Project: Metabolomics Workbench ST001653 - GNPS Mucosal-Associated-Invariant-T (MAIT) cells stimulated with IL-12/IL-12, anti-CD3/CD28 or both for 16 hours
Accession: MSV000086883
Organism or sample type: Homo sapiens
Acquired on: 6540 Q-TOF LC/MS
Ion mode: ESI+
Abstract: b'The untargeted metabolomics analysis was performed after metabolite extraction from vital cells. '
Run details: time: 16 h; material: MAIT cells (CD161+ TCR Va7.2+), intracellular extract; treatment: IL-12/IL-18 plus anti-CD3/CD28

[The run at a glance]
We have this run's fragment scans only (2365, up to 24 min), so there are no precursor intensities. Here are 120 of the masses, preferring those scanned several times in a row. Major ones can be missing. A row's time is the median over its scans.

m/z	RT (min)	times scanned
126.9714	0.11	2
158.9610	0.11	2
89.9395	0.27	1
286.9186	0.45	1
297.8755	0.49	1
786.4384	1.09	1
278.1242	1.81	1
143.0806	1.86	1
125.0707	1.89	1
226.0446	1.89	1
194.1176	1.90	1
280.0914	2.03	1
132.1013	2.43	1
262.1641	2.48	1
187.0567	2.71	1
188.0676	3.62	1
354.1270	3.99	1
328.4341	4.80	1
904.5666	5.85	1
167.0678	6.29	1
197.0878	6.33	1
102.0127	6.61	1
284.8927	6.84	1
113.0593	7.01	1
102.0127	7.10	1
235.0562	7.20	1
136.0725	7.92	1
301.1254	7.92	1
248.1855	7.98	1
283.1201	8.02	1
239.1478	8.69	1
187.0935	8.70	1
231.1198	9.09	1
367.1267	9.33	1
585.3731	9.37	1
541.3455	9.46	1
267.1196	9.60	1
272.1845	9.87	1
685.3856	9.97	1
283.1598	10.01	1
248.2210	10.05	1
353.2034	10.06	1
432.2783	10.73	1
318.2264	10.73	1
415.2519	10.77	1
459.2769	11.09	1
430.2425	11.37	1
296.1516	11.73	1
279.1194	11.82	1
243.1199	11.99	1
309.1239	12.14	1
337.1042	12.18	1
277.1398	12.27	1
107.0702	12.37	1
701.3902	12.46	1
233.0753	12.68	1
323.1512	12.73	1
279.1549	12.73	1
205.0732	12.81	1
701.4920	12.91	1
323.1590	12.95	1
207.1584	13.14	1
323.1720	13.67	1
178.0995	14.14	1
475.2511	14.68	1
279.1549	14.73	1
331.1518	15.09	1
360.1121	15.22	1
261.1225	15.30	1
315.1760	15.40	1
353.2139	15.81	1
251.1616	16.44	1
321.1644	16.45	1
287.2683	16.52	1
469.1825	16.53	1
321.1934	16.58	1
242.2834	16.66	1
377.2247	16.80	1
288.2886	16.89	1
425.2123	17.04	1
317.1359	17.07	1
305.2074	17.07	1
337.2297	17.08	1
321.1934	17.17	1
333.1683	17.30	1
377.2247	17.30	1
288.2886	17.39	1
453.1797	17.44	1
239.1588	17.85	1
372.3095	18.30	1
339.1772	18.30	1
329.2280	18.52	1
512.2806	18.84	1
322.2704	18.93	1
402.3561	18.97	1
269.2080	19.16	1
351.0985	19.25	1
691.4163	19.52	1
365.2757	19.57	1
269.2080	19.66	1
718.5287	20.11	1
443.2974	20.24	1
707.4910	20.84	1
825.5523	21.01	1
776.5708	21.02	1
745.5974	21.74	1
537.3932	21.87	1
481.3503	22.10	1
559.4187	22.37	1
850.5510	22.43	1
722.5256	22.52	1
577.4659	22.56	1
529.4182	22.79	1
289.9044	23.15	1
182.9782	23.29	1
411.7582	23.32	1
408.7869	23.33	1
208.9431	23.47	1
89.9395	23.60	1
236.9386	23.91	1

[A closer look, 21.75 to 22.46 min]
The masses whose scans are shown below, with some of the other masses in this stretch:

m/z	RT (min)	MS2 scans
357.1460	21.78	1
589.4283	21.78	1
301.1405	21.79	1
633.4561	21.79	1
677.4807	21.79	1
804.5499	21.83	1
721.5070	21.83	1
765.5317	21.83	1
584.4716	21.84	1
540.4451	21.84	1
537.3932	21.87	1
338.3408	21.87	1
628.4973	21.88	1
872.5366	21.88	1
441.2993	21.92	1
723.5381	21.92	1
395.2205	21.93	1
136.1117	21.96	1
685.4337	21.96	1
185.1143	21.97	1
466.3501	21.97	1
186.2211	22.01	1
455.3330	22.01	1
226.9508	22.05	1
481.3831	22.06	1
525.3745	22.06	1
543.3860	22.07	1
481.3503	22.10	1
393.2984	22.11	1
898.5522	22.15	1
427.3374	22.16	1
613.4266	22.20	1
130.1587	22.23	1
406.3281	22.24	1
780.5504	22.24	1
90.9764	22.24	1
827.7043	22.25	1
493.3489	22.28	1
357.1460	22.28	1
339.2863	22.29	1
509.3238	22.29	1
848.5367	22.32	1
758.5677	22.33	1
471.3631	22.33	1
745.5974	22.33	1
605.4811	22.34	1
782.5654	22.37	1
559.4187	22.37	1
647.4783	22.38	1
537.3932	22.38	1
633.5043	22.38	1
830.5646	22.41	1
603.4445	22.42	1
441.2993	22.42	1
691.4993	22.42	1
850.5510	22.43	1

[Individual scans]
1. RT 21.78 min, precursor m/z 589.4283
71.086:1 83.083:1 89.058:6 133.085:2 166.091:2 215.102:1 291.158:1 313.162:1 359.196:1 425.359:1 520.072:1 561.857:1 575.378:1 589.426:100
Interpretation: Ion formula probably C30H62NaO9+. Another ion of the same compound would help confirm this.

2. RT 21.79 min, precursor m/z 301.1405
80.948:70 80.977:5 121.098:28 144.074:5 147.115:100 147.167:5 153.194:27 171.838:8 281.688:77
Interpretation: Ion formula probably C16H22NaO4+. Some main peaks are unassigned, so the spectrum may be mixed.

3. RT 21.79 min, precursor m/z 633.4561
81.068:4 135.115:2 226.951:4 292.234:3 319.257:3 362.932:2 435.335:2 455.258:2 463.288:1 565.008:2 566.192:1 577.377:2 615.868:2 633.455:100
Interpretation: Ion formula probably C32H66NaO10+. Another ion of the same compound would help confirm this.

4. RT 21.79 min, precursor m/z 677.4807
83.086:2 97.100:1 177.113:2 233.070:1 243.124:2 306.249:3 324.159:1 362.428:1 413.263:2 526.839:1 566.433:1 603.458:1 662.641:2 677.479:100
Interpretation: Ion formula probably C34H70NaO11+. Another ion of the same compound would help confirm this.

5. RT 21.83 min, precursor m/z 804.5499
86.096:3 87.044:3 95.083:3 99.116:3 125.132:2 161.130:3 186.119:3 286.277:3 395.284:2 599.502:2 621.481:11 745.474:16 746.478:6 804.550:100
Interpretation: C44H80NNaO8P+; most likely C44H80NO8P as [M+Na]+. No structure assigned. Likely class: Glycerophospholipids.
Assigned peaks: 86.096 C5H12N+ | 87.044 C4H7O2+ | 99.116 C7H15+ | 125.132 C9H17+ | 745.474 C41H71NaO8P+ loss of C3H9N | 804.550 C44H80NNaO8P+ precursor

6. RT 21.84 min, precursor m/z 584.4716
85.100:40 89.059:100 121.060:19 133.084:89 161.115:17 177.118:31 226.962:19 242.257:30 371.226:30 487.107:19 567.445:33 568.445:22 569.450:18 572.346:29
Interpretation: [M+NH4]+ of C30H62O9; a weak lead is CCCCCCCCCCCCCCOCCOCCOCCOCCOCCOCCOCCOCCO or something close to it. Some main peaks are unassigned, so the spectrum may be mixed.

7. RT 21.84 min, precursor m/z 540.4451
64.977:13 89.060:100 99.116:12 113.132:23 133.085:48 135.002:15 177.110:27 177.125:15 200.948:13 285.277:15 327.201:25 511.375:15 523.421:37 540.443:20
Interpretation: Ion formula probably C28H62NO8+.
Assigned peaks: 99.116 C7H15+ | 113.132 C8H17+ | 285.277 C18H37O2+ | 327.201 C14H31O8+ | 523.421 C28H59O8+ loss of NH3 | 540.443 C28H62NO8+ precursor
Possible structures for C28H58O8 [M+NH4]+ (probability): CCCCCCCCCCCCCCOCCOCCOCCOCCOCCOCCOCCO 32% | other 68%

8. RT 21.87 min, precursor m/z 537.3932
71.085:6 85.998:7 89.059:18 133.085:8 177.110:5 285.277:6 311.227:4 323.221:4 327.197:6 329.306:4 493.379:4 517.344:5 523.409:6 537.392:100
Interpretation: Unassigned.

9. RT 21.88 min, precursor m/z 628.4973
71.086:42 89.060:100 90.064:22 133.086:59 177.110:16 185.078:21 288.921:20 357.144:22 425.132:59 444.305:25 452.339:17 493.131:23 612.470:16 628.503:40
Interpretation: C32H70NO10+; most likely C32H66O10 as [M+NH4]+. No structure assigned.

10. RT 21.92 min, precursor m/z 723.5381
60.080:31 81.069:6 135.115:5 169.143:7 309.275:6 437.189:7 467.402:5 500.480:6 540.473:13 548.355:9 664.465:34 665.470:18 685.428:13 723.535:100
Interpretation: Neutral losses: C3H9N to 664.465.

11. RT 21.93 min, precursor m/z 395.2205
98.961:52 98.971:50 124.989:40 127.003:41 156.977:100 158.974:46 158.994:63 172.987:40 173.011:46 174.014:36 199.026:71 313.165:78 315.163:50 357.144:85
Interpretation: Not annotated.

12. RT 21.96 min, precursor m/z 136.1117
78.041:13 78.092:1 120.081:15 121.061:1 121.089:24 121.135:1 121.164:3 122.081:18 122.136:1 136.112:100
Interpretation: Composition C9H14N+; not identified further. This scan alone may not settle the call.
Assigned peaks: 120.081 C8H10N+ loss of CH4 | 121.089 C8H11N+• | 136.112 C9H14N+ precursor

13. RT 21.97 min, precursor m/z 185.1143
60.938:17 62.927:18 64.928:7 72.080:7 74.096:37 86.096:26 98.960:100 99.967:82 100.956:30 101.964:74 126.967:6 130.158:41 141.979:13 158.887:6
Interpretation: Not annotated.

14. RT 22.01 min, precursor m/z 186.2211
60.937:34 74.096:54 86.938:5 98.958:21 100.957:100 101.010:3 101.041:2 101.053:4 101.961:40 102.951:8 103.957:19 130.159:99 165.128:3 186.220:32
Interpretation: Composition C12H28N+; not identified further. Some main peaks are unassigned, so the spectrum may be mixed.

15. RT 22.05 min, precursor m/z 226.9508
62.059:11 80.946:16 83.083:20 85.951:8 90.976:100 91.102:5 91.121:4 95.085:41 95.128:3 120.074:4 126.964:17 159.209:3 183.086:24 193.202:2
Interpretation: Likely salt cluster ion. This scan alone may not settle the call.

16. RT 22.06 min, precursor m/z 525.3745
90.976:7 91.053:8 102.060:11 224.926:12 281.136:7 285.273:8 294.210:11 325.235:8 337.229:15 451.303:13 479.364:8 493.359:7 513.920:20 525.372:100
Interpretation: No annotation.

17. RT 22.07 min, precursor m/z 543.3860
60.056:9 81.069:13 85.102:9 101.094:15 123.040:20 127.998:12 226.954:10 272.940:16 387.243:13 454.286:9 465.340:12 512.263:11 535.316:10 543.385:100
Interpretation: Neutral losses: C6H6 to 465.340.

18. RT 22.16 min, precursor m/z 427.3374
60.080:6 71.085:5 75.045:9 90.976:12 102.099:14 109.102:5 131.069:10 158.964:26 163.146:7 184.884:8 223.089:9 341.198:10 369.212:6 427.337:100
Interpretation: Not annotated.

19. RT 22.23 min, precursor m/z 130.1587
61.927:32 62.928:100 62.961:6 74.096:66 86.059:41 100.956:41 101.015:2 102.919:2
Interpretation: Ion formula probably C8H20N+. Some main peaks are unassigned, so the spectrum may be mixed.

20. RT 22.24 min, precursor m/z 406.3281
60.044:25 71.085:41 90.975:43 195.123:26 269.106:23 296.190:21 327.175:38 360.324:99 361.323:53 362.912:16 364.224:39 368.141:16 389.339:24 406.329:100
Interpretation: Neutral losses: CH2O2 to 360.324.

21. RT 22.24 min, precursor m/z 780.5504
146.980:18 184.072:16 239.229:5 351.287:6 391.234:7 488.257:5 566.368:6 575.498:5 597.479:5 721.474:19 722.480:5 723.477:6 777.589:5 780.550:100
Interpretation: Ion formula probably C44H79NO8P+.

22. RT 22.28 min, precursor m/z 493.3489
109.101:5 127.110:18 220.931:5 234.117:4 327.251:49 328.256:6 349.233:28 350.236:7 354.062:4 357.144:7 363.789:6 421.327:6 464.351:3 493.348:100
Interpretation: Ion formula probably C27H50NaO6+.
Assigned peaks: 109.101 C8H13+ | 349.233 C19H34NaO4+ | 421.327 C24H46NaO4+ loss of C3H4O2 | 493.348 C27H50NaO6+ precursor

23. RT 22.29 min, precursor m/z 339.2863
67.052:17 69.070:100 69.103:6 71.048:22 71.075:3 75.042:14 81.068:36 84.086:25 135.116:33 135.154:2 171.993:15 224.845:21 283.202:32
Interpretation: No confident match or formula.

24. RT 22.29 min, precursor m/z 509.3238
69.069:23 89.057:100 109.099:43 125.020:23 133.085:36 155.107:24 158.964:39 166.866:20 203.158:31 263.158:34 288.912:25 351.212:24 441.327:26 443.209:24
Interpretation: Unknown.

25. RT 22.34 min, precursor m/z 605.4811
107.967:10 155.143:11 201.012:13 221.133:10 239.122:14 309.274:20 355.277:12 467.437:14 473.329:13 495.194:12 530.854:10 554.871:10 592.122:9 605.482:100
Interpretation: No confident match or formula.

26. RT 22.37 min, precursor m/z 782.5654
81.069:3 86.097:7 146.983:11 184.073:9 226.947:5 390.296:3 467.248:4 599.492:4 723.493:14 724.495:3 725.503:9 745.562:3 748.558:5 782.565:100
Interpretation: C42H82NNaO8P+; most likely C42H82NO8P as [M+Na]+. No structure assigned.

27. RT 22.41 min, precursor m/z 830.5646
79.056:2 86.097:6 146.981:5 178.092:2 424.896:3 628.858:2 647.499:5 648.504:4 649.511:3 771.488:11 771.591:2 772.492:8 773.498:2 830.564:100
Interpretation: Ion formula probably C46H82NNaO8P+. Likely class: Glycerophospholipids.
Assigned peaks: 86.097 C5H12N+ | 146.981 C2H5NaO4P+ | 772.492 C42H72NNaO8P+ loss of C4H10 | 830.564 C46H82NNaO8P+ precursor

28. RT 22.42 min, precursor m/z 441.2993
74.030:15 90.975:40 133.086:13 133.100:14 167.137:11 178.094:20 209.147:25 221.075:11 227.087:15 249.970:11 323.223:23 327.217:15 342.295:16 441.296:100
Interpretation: No annotation.

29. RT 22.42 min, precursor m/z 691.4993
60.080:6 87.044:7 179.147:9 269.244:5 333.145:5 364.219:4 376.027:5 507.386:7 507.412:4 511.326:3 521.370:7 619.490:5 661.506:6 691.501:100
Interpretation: Unknown.

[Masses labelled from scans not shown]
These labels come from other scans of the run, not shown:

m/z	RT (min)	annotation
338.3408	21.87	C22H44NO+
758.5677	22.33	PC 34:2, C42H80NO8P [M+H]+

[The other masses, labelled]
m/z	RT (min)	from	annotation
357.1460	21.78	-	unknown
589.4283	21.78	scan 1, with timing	probably [M+Na]+ of the molecule that gives 584.4716 (tentatively CCCCCCCCCCCCCCOCCOCCOCCOCCOCCOCCOCCOCCO or an isomer), usually a lab contaminant
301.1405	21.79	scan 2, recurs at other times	tentatively C16H22NaO4+ (the spectrum may be mixed) (perhaps background, or a peak's tail)
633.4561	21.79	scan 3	tentatively C32H66NaO10+
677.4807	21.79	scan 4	tentatively C34H70NaO11+
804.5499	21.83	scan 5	probably C44H80NO8P [M+Na]+
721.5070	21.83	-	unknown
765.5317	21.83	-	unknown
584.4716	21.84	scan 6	tentatively CCCCCCCCCCCCCCOCCOCCOCCOCCOCCOCCOCCOCCO or an isomer, C30H62O9 [M+NH4]+ (the spectrum may be mixed), usually a lab contaminant
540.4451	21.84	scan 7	tentatively C28H62NO8+
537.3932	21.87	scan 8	unknown
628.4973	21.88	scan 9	probably C32H66O10 [M+NH4]+
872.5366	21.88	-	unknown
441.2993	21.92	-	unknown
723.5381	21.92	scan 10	unknown
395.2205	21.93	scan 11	unknown
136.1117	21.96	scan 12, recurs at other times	probably C9H14N+ (perhaps background, or a peak's tail)
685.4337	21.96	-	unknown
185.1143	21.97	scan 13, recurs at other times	unknown (perhaps background, or a peak's tail)
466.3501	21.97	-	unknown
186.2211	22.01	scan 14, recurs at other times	probably C12H28N+ (the spectrum may be mixed) (perhaps background, or a peak's tail)
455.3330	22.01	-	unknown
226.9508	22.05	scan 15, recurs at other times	probably a salt cluster ion (perhaps background, or a peak's tail)
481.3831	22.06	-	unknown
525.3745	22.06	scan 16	unknown
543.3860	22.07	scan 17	unknown
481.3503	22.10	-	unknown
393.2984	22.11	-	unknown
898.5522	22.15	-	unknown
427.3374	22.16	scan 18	unknown
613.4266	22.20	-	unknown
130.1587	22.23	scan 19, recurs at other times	tentatively C8H20N+ (the spectrum may be mixed) (perhaps background, or a peak's tail)
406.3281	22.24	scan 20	unknown
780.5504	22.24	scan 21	tentatively C44H79NO8P+
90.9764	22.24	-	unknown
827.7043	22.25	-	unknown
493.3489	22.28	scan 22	tentatively C27H50NaO6+
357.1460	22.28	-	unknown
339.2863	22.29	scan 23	unknown
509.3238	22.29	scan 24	unknown
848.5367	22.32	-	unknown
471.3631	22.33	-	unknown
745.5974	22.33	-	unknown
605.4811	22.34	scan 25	unknown
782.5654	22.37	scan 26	probably C42H82NO8P [M+Na]+
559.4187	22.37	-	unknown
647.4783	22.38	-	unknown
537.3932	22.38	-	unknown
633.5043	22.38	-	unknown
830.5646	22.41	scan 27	tentatively C46H82NNaO8P+
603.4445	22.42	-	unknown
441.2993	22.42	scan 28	unknown
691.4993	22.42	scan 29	unknown
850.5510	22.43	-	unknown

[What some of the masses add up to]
- At 21.84 min, 2 masses probably come from one molecule, tentatively CCCCCCCCCCCCCCOCCOCCOCCOCCOCCOCCOCCOCCO or an isomer (C30H62O9), usually a lab contaminant: 584.4716 [M+NH4]+ and 589.4283 [M+Na]+.